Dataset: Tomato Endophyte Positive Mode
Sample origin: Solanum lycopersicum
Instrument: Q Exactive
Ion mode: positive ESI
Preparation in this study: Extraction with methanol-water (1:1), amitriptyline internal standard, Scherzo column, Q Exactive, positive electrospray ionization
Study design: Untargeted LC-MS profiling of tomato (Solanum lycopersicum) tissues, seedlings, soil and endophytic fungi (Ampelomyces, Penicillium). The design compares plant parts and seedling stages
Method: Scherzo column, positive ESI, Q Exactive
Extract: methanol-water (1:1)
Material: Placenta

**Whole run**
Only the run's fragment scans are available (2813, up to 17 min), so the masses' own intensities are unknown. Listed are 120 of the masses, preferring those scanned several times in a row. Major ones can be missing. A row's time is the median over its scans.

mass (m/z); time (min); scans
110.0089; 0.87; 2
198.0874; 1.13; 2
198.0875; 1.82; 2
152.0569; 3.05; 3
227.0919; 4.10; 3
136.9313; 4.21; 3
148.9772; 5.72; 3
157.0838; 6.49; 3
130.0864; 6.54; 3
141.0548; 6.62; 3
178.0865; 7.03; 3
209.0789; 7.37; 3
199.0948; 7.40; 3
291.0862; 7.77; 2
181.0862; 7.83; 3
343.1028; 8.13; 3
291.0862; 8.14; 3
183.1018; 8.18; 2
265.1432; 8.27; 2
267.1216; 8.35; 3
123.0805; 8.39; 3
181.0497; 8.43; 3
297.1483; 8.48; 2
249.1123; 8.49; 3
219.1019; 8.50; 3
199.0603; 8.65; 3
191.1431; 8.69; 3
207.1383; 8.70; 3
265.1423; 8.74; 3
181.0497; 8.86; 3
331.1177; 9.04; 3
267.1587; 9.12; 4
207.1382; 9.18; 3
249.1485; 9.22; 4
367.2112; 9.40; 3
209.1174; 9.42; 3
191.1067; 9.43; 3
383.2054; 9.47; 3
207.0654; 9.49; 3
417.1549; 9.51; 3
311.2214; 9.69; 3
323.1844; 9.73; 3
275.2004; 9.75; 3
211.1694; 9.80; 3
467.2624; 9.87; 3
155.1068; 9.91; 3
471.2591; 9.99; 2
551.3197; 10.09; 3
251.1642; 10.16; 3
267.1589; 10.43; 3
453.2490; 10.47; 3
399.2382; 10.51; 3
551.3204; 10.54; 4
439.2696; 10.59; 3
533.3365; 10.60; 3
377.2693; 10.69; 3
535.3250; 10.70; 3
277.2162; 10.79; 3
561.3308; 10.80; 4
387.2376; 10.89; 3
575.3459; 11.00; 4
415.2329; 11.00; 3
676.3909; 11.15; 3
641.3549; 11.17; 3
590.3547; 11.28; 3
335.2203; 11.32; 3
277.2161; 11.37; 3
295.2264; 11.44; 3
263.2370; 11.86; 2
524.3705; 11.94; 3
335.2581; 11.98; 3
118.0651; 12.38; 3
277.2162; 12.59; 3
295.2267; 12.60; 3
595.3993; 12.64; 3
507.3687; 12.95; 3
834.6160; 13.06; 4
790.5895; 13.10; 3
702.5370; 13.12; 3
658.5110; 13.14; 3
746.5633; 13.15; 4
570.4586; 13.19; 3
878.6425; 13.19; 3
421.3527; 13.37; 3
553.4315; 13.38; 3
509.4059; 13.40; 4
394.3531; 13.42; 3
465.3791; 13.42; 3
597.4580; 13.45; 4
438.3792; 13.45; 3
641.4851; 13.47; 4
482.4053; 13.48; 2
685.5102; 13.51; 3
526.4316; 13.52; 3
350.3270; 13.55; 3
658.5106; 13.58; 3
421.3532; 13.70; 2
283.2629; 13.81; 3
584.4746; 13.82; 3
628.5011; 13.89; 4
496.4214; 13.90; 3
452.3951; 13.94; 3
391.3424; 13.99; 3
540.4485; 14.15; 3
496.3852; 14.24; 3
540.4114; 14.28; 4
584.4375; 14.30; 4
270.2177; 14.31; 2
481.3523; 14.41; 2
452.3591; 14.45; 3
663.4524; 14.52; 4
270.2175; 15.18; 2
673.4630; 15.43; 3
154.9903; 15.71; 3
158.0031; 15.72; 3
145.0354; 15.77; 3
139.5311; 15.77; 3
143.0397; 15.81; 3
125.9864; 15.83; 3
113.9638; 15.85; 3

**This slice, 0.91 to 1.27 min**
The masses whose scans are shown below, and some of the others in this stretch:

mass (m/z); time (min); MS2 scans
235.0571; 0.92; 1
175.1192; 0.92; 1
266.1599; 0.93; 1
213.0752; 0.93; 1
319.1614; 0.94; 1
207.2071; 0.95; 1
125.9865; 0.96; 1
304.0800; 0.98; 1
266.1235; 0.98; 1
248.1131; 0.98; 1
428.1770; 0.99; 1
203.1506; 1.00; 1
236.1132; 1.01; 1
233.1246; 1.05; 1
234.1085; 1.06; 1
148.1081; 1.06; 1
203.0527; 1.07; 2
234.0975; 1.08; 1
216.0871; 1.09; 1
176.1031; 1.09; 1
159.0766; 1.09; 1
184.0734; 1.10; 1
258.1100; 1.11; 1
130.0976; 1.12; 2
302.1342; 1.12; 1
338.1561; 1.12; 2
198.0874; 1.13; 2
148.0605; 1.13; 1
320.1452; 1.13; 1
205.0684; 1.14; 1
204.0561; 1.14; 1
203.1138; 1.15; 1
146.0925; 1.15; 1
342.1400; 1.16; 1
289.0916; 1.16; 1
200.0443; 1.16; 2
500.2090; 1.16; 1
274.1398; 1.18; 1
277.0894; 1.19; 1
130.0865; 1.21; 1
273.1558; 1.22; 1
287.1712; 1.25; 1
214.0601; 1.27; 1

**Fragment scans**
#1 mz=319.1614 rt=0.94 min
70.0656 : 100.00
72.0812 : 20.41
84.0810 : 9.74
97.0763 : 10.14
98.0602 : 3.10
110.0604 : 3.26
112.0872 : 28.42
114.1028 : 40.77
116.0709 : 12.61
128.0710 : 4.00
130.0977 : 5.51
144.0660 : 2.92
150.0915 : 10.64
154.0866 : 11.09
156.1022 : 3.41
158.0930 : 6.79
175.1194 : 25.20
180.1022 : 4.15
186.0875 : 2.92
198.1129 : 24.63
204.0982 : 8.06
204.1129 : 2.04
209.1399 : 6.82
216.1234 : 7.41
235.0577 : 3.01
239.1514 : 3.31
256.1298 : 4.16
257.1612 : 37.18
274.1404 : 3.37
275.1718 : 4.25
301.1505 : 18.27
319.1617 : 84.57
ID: Ion C12H23N4O6+, likely [M+H]+ of C12H22N4O6; structure open. Estimated probability 0.94.
Ranked candidates for C12H22N4O6 [M+H]+: N=C(N)NCCCC(NC(CCCC(=O)O)C(=O)O)C(=O)O (0.26); Imidazolone A, NC(CCCN=C1NC(=O)C(CC(O)C(O)CO)N1)C(=O)O (0.05); other (0.69)
Peaks: 319.1617: C12H23N4O6+ precursor; 301.1505: C12H21N4O5+ (H2O lost); 275.1718: C11H23N4O4+ (CO2 lost); 257.1612: C11H21N4O3+ (CH2O3 lost); 256.1298: C11H18N3O4+ (CH5NO2 lost); 216.1234: C10H18NO4+; 209.1399: C10H17N4O+; 204.0982: C7H14N3O4+; 198.1129: C10H16NO3+; 180.1022: C10H14NO2+; 175.1194: C6H15N4O2+; 158.0930: C6H12N3O2+; 154.0866: C8H12NO2+; 150.0915: C9H12NO+; 130.0977: C5H12N3O+; 116.0709: C5H10NO2+; 114.1028: C5H12N3+; 112.0872: C5H10N3+; 97.0763: C5H9N2+; 84.0810: C5H10N+; 72.0812: C4H10N+; 70.0656: C4H8N+

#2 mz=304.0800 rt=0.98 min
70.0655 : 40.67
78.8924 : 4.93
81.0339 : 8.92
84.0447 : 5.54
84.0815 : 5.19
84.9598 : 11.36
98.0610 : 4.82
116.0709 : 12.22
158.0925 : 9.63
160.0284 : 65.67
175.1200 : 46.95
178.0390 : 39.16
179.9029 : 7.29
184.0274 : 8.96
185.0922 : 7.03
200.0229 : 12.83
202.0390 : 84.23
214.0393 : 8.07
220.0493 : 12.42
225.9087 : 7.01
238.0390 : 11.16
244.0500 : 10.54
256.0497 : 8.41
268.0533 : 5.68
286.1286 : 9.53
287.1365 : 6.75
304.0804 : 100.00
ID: Ion C10H19KNO7+, likely [M+K]+ of C10H19NO7; structure open. Another ion of the same compound would help confirm this. Estimated probability 0.85.
Peaks: 304.0804: C10H19KNO7+ precursor; 160.0284: C8H9KO+•; 116.0709: C5H10NO2+; 98.0610: C5H8NO+; 84.0815: C5H10N+; 84.0447: C4H6NO+; 81.0339: C5H5O+; 70.0655: C4H8N+

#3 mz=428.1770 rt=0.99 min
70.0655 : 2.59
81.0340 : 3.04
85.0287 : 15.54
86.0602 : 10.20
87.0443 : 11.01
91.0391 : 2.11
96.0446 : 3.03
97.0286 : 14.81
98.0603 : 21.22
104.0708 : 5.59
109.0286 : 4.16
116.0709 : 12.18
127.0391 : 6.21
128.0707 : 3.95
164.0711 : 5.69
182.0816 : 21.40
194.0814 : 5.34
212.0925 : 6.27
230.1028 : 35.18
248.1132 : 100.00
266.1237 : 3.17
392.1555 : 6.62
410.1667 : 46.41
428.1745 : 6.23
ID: Level 3: related to the [M+H]+ ion of Gal.beta.1-4GlcNAc, CC(=O)NC1C(O)OC(CO)C(OC2OC(CO)C(O)C(O)C2O)C1O, with +C2H4O (+44.0262 Da). Likely C16H29NO12, observed as [M+H]+. Treat the relationship as a lead only.
Peaks: 428.1745: C16H30NO12+ precursor; 410.1667: C16H28NO11+ (H2O lost); 266.1237: C10H20NO7+; 248.1132: C10H18NO6+; 230.1028: C10H16NO5+; 212.0925: C10H14NO4+; 182.0816: C9H12NO3+; 128.0707: C6H10NO2+; 127.0391: C6H7O3+; 109.0286: C6H5O2+; 104.0708: C4H10NO2+; 98.0603: C5H8NO+; 97.0286: C5H5O2+; 96.0446: C5H6NO+; 91.0391: C3H7O3+; 87.0443: C4H7O2+; 85.0287: C4H5O2+; 81.0340: C5H5O+; 70.0655: C4H8N+

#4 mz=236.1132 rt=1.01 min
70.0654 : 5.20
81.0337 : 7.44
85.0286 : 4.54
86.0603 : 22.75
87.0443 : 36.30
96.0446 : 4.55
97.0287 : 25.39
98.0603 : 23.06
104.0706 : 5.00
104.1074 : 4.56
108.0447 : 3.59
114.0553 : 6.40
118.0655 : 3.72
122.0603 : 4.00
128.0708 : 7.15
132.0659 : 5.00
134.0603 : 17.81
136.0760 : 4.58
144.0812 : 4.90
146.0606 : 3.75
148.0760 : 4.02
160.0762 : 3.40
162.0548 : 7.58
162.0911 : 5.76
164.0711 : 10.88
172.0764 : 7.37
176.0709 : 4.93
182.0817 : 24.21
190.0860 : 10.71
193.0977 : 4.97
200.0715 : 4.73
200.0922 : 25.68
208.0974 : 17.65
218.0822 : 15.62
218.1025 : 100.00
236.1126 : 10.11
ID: Ion C9H18NO6+, likely [M+H]+ of C9H17NO6; structure open. Estimated probability 0.93.
Peaks: 236.1126: C9H18NO6+ precursor; 218.1025: C9H16NO5+ (H2O lost); 200.0922: C9H14NO4+ (2 H2O lost); 182.0817: C9H12NO3+ (3 H2O lost); 164.0711: C9H10NO2+; 136.0760: C8H10NO+; 134.0603: C8H8NO+; 132.0659: C5H10NO3+; 128.0708: C6H10NO2+; 122.0603: C7H8NO+; 114.0553: C5H8NO2+; 104.1074: C5H14NO+; 104.0706: C4H10NO2+; 98.0603: C5H8NO+; 97.0287: C5H5O2+; 96.0446: C5H6NO+; 87.0443: C4H7O2+; 86.0603: C4H8NO+; 85.0286: C4H5O2+; 81.0337: C5H5O+; 70.0654: C4H8N+

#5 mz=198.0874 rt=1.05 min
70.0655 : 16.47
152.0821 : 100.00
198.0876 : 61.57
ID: Ion C8H12N3O3+, likely [M+H]+ of C8H11N3O3; structure open. Estimated probability 0.89.
Peaks: 198.0876: C8H12N3O3+ precursor; 152.0821: C7H10N3O+ (CH2O2 lost); 70.0655: C4H8N+

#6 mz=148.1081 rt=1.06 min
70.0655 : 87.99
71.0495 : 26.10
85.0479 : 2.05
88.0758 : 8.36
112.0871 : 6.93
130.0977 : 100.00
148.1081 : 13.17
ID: Likely 2-(4,4-dihydroxybutyl)guanidine, NC(N)=NCCCC(O)O (C5H13N3O2, [M+H]+). Estimated probability 0.72. Likely class: Organonitrogen compounds.
Ranked candidates for C5H13N3O2 [M+H]+: 2-(4,4-dihydroxybutyl)guanidine, NC(N)=NCCCC(O)O (0.72); other (0.28)
Peaks: 148.1081: C5H14N3O2+ precursor; 130.0977: C5H12N3O+ (H2O lost); 112.0871: C5H10N3+ (2 H2O lost); 88.0758: C4H10NO+ (CH4N2O lost); 71.0495: C4H7O+ (CH7N3O lost); 70.0655: C4H8N+ (CH6N2O2 lost)

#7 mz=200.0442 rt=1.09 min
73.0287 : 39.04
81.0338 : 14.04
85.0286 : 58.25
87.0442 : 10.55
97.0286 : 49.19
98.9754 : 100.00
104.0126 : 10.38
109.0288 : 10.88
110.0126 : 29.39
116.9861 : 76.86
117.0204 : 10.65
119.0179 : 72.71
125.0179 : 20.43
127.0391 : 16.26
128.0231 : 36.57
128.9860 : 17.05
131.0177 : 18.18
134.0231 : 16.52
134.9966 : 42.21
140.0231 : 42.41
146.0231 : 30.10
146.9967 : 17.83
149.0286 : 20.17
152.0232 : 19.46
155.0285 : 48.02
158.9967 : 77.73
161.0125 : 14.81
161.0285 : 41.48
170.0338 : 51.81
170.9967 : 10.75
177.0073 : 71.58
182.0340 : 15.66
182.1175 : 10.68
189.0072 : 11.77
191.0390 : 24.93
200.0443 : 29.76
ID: Reads as calcium adduct ion (CaC4H13N2O3Na+). Estimated probability 0.63.

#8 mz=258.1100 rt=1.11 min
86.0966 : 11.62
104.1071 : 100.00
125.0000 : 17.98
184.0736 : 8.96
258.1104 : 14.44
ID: Formula candidates: C8H21NO6P+, score 0.66; C10H21KNO4+, score 0.13; C13H17NNaO3+, score 0.09. Under C8H21NO6P+: assigned ions: 184.0736 C5H15NO4P+, 125.0000 C2H6O4P+, 104.1071 C5H14NO+, 86.0966 C5H12N+. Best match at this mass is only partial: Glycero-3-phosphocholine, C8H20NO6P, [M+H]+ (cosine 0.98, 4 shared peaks).

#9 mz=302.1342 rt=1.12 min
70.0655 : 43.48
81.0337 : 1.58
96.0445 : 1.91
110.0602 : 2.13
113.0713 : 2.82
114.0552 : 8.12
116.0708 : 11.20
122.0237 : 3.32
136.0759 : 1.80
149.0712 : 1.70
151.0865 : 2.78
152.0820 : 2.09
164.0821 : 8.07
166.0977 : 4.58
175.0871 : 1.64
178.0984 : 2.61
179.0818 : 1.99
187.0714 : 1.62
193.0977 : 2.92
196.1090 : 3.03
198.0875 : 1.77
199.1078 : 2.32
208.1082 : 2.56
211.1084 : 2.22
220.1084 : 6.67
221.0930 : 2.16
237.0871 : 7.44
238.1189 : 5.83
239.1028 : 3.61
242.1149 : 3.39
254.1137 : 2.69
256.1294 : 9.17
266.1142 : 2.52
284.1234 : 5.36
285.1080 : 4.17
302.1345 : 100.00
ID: Ion formula C12H20N3O6+; adduct and structure open. Estimated probability 1.00.
Peaks: 302.1345: C12H20N3O6+ precursor; 285.1080: C12H17N2O6+ (NH3 lost); 284.1234: C12H18N3O5+ (H2O lost); 266.1142: C12H16N3O4+ (2 H2O lost); 256.1294: C11H18N3O4+ (CH2O2 lost); 254.1137: C11H16N3O4+ (CH4O2 lost); 239.1028: C11H15N2O4+ (CH5NO2 lost); 238.1189: C11H16N3O3+ (CH2O2 + H2O lost); 237.0871: C11H13N2O4+; 221.0930: C11H13N2O3+; 220.1084: C11H14N3O2+; 211.1084: C10H15N2O3+ (C2H5NO3 lost); 208.1082: C10H14N3O2+ (C2H6O4 lost); 199.1078: C9H15N2O3+; 198.0875: C8H12N3O3+; 196.1090: C9H14N3O2+; 193.0977: C10H13N2O2+; 179.0818: C9H11N2O2+; 178.0984: C9H12N3O+; 166.0977: C8H12N3O+; 164.0821: C8H10N3O+; 152.0820: C7H10N3O+; 151.0865: C8H11N2O+; 136.0759: C8H10NO+; 122.0237: C6H4NO2+; 116.0708: C5H10NO2+; 114.0552: C5H8NO2+; 113.0713: C5H9N2O+; 110.0602: C6H8NO+; 96.0445: C5H6NO+; 70.0655: C4H8N+

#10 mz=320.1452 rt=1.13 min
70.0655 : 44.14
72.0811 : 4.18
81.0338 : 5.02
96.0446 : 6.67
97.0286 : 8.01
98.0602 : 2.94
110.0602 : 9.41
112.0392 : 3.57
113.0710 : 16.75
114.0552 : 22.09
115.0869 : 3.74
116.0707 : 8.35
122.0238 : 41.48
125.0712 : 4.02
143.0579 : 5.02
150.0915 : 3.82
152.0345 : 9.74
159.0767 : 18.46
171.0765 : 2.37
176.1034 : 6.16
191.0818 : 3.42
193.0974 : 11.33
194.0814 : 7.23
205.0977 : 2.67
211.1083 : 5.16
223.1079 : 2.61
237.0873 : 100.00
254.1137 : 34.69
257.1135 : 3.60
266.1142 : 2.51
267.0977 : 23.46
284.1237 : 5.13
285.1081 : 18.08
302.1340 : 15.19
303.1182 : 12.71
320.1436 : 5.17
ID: Ion formula C12H22N3O7+; adduct and structure open. Estimated probability 0.99.
Peaks: 320.1436: C12H22N3O7+ precursor; 303.1182: C12H19N2O7+ (NH3 lost); 302.1340: C12H20N3O6+ (H2O lost); 285.1081: C12H17N2O6+ (H2O + NH3 lost); 284.1237: C12H18N3O5+ (2 H2O lost); 267.0977: C12H15N2O5+ (2 H2O + NH3 lost); 254.1137: C11H16N3O4+; 237.0873: C11H13N2O4+; 211.1083: C10H15N2O3+; 194.0814: C10H12NO3+; 193.0974: C10H13N2O2+; 176.1034: C6H14N3O3+; 159.0767: C6H11N2O3+; 152.0345: C7H6NO3+; 125.0712: C6H9N2O+; 122.0238: C6H4NO2+; 116.0707: C5H10NO2+; 114.0552: C5H8NO2+; 113.0710: C5H9N2O+; 110.0602: C6H8NO+; 97.0286: C5H5O2+; 96.0446: C5H6NO+; 81.0338: C5H5O+; 72.0811: C4H10N+; 70.0655: C4H8N+

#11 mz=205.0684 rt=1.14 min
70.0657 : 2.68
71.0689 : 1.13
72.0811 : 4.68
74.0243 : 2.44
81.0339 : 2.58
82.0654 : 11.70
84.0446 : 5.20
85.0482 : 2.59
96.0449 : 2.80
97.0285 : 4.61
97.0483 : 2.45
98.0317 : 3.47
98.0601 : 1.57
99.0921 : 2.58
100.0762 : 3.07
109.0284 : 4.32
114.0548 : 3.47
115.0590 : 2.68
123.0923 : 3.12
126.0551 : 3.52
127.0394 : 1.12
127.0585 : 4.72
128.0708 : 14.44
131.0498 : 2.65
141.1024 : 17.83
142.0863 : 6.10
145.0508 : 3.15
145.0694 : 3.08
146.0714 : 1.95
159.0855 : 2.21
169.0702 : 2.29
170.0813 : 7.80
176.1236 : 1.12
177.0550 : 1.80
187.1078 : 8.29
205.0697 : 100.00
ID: Small ions: 146.0714 C8H8N3+, 128.0708 C6H10NO2+, 126.0551 C6H8NO2+, 114.0548 C5H8NO2+, 100.0762 C5H10NO+, 98.0601 C5H8NO+, 96.0449 C5H6NO+, 84.0446 C4H6NO+, 82.0654 C5H8N+, 81.0339 C5H5O+, 74.0243 C2H4NO2+, 70.0657 C4H8N+. Often a marker: 84.0446 (glutamate or glutamine fragment), 70.0657 (proline immonium); isomers are possible. No formula scored well. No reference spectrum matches.

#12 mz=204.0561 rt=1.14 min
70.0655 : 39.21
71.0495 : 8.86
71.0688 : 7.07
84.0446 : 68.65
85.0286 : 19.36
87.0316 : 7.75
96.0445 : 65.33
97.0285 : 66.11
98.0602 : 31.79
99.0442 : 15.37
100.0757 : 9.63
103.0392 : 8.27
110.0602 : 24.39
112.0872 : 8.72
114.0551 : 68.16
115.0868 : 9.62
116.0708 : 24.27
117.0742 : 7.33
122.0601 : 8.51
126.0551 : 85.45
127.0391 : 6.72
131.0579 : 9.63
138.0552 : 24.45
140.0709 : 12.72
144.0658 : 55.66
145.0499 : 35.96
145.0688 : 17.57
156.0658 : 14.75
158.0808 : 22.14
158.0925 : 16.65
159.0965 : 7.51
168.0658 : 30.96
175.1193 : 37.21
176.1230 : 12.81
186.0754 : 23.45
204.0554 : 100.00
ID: Small ions: 156.0658 C7H10NO3+, 144.0658 C6H10NO3+, 140.0709 C7H10NO2+, 127.0391 C6H7O3+, 126.0551 C6H8NO2+, 112.0872 C5H10N3+. No formula scored well. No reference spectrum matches.

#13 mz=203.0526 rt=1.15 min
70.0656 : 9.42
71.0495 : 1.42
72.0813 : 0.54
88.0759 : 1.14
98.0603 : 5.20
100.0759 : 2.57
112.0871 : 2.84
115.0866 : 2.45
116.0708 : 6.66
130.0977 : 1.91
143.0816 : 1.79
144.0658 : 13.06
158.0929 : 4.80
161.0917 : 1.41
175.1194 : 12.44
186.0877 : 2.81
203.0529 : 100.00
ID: Small ions: 98.0603 C5H8NO+, 71.0495 C4H7O+. No formula scored well. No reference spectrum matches.

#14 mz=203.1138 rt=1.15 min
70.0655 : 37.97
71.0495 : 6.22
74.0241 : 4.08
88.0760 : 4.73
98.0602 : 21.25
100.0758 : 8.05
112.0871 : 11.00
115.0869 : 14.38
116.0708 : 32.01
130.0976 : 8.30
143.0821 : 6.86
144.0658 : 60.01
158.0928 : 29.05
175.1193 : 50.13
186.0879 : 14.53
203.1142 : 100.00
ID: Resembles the [M+H]+ spectrum of C4:0 N-Acyl Arginine (CCCC(=O)NC(CCCN=C(N)N)C(=O)O, m/z 245.1608); the precursor differs by -C3H6. Ion C7H15N4O3+, neutral C7H14N4O3. Treat the relationship as a lead only.
Peaks: 203.1142: C7H15N4O3+ precursor; 186.0879: C7H12N3O3+ (NH3 lost); 175.1193: C6H15N4O2+ (CO lost); 158.0928: C6H12N3O2+ (CH3NO lost); 144.0658: C6H10NO3+ (CH5N3 lost); 143.0821: C6H11N2O2+ (CH4N2O lost); 130.0976: C5H12N3O+ (C2H3NO2 lost); 116.0708: C5H10NO2+ (C2H5N3O lost); 115.0869: C5H11N2O+ (C2H4N2O2 lost); 112.0871: C5H10N3+ (C2H5NO3 lost); 100.0758: C5H10NO+; 98.0602: C5H8NO+; 88.0760: C4H10NO+; 74.0241: C2H4NO2+; 71.0495: C4H7O+; 70.0655: C4H8N+

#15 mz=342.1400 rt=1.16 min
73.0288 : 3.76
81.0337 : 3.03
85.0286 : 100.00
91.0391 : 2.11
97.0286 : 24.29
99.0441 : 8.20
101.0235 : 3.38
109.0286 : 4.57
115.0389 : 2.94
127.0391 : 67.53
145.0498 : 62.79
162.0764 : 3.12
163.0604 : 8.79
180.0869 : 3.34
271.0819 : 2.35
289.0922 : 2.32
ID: Ion C12H24NO10+, likely [M+NH4]+ of C12H20O10; structure open. Estimated probability 1.00.
Ranked candidates for C12H20O10 [M+NH4]+: bis-fructose 2',1:2,1'-dianhydride, OCC1OC2(COC3(CO2)OC(CO)C(O)C3O)C(O)C1O (0.11); OCC1OC(O)C(O)C(O)C1OC1OC2COC(C2O)C1O (0.10); OCC1OC2OCC3(OCC(O)C(O)C3O)OC2C(O)C1O (0.10); OCC1OC2OC3C(OC(CO)C(O)C3O)OC2C(O)C1O (0.10); OCC1OC2OCC3(OC(CO)C(O)C3O)OC2C(O)C1O (0.09); other (0.50)
Peaks: 163.0604: C6H11O5+; 145.0498: C6H9O4+; 127.0391: C6H7O3+; 109.0286: C6H5O2+; 99.0441: C5H7O2+; 97.0286: C5H5O2+; 85.0286: C4H5O2+

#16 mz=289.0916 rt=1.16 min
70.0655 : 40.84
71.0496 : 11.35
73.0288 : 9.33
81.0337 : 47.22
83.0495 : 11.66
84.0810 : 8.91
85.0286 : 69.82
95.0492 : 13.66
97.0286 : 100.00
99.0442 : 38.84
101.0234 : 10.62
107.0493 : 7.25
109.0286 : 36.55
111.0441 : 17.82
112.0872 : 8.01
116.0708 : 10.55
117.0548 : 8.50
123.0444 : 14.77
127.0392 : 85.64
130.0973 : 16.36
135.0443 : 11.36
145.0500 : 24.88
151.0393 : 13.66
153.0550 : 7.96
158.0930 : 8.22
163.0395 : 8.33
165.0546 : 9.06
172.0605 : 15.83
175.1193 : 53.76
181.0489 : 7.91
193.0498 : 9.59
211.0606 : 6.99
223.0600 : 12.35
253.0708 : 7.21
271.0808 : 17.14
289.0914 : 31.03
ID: Comes out with scan 15, and the two masses fit one molecule, C12H20O10, as [M+NH4]+ there and [M+H-2H2O]+ here. Going by this scan only: Precursor loses H2O to 271.0808, C6H10O5 to 127.0392, C6H12O6 to 109.0286. Small ions: 153.0550 C8H9O3+, 145.0500 C6H9O4+, 130.0973 C5H12N3O+, 127.0392 C6H7O3+, 123.0444 C7H7O2+, 117.0548 C5H9O3+, 116.0708 C5H10NO2+, 112.0872 C5H10N3+, 111.0441 C6H7O2+, 109.0286 C6H5O2+, 107.0493 C7H7O+, 101.0234 C4H5O3+, 99.0442 C5H7O2+, 97.0286 C5H5O2+, 95.0492 C6H7O+, 85.0286 C4H5O2+, 84.0810 C5H10N+, 83.0495 C5H7O+, 81.0337 C5H5O+, 73.0288 C3H5O2+, 71.0496 C4H7O+, 70.0655 C4H8N+. Often a marker: 70.0655 (proline immonium); isomers are possible. No formula scored well. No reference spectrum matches.

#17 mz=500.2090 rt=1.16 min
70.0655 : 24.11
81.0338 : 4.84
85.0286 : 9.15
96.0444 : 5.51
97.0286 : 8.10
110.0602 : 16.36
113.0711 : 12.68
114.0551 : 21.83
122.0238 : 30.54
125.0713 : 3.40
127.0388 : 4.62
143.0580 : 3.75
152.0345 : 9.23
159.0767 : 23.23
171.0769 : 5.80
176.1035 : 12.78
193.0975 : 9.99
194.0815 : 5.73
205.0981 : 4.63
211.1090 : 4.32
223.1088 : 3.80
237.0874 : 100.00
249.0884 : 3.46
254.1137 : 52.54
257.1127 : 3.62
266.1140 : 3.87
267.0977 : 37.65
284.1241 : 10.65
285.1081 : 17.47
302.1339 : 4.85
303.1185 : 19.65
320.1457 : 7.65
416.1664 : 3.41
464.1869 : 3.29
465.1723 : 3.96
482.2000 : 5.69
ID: Best ion formula, uncertain: C18H34N3O13+. Estimated probability 0.59.
Peaks: 482.2000: C18H32N3O12+ (H2O lost); 320.1457: C12H22N3O7+; 303.1185: C12H19N2O7+; 302.1339: C12H20N3O6+; 267.0977: C12H15N2O5+; 254.1137: C11H16N3O4+; 237.0874: C11H13N2O4+; 211.1090: C10H15N2O3+; 205.0981: C11H13N2O2+; 194.0815: C10H12NO3+; 193.0975: C10H13N2O2+; 176.1035: C6H14N3O3+; 171.0769: C7H11N2O3+; 159.0767: C6H11N2O3+; 152.0345: C7H6NO3+; 127.0388: C6H7O3+; 122.0238: C6H4NO2+; 114.0551: C5H8NO2+; 113.0711: C5H9N2O+; 110.0602: C6H8NO+; 97.0286: C5H5O2+; 96.0444: C5H6NO+; 85.0286: C4H5O2+; 81.0338: C5H5O+; 70.0655: C4H8N+

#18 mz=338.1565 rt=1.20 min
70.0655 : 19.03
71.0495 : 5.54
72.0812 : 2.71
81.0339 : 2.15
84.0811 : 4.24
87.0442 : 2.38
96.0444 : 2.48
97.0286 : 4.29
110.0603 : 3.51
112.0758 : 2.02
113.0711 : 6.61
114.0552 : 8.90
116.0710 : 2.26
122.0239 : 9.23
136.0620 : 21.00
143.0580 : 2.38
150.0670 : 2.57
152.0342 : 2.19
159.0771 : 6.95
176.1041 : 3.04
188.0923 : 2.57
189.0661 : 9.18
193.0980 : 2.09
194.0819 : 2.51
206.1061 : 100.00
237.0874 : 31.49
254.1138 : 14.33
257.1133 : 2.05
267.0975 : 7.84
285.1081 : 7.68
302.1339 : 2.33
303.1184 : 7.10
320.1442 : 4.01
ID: Ion C12H24N3O8+, likely [M+H]+ of C12H23N3O8; structure open. Estimated probability 0.77.
Peaks: 303.1184: C12H19N2O7+ (H2O + NH3 lost); 285.1081: C12H17N2O6+ (2 H2O + NH3 lost); 267.0975: C12H15N2O5+; 254.1138: C11H16N3O4+; 237.0874: C11H13N2O4+; 206.1061: C11H14N2O2+•; 189.0661: C10H9N2O2+; 159.0771: C6H11N2O3+; 122.0239: C6H4NO2+; 114.0552: C5H8NO2+; 113.0711: C5H9N2O+; 97.0286: C5H5O2+; 84.0811: C5H10N+; 71.0495: C4H7O+; 70.0655: C4H8N+

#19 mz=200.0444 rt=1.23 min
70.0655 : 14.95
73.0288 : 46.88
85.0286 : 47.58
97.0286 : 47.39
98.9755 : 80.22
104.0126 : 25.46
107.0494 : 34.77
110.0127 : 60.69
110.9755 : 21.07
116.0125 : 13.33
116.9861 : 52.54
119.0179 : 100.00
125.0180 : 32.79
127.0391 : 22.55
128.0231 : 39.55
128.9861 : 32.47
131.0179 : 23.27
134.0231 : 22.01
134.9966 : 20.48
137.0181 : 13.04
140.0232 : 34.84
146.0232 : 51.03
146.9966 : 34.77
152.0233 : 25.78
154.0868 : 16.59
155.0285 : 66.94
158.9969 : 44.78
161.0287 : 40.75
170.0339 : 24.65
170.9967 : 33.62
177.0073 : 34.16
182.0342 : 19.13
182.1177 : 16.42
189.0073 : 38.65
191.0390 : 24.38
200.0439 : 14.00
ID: Precursor loses H2O to 182.0342, CH2O to 170.0339, C2H4O2 to 140.0232. Small ions: 127.0391 C6H7O3+, 107.0494 C7H7O+, 97.0286 C5H5O2+. No formula scored well. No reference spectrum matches.

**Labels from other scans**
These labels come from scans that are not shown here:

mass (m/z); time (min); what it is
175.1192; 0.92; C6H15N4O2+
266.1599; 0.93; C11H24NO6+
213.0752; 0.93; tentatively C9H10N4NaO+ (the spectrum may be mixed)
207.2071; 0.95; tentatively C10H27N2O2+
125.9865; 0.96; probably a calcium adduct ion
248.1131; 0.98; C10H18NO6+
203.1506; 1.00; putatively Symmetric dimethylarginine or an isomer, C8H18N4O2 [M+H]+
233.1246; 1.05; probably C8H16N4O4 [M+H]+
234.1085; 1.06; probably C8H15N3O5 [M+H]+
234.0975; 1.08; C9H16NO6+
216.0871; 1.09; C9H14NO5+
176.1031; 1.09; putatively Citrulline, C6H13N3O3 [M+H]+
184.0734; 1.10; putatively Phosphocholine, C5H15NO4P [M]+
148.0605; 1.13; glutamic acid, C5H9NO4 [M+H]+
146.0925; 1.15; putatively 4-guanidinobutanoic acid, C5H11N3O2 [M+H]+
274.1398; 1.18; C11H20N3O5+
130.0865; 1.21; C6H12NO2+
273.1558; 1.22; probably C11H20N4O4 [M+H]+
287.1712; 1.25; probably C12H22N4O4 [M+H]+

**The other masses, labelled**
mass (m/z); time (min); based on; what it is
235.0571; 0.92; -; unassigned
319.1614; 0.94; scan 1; probably C12H22N4O6 [M+H]+
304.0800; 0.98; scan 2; probably C10H19NO7 [M+K]+
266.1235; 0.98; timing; probably [M+H]+ of the molecule that gives 304.0800 (C10H19NO7)
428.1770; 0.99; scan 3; probably C16H29NO12 [M+H]+
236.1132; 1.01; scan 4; probably C9H17NO6 [M+H]+
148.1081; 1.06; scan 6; likely 2-(4,4-dihydroxybutyl)guanidine, C5H13N3O2 [M+H]+
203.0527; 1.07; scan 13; unassigned
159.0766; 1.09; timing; probably [M+H-NH3]+ of the molecule that gives 176.1031 (putatively Citrulline)
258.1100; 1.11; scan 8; unassigned
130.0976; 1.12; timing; probably [M+H-H2O]+ of the molecule that gives 148.1081 (likely 2-(4,4-dihydroxybutyl)guanidine)
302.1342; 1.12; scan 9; C12H20N3O6+
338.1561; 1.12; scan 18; probably C12H23N3O8 [M+H]+
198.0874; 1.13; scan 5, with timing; probably [M+H-2H2O]+ of the molecule that gives 234.1085 (C8H15N3O5)
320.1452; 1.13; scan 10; C12H22N3O7+
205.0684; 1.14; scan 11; unassigned
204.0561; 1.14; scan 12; unassigned
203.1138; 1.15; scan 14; probably C7H14N4O3 [M+H]+
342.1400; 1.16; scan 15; probably C12H20O10 [M+NH4]+
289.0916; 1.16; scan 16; unassigned
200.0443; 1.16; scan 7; probably a calcium adduct ion
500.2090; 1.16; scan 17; tentatively C18H34N3O13+
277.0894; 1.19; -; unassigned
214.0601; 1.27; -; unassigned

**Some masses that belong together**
- At 0.98 min, 2 masses probably come from one molecule, C10H19NO7: 304.0800 [M+K]+ and 266.1235 [M+H]+.
- At 1.06 min, 2 masses probably come from one molecule, C8H15N3O5: 234.1085 [M+H]+ and 198.0874 [M+H-2H2O]+.
- At 1.06 min, 2 masses probably come from one molecule, likely 2-(4,4-dihydroxybutyl)guanidine (C5H13N3O2): 148.1081 [M+H]+ and 130.0976 [M+H-H2O]+.
- At 1.09 min, 2 masses probably come from one molecule, putatively Citrulline (C6H13N3O3): 176.1031 [M+H]+ and 159.0766 [M+H-NH3]+.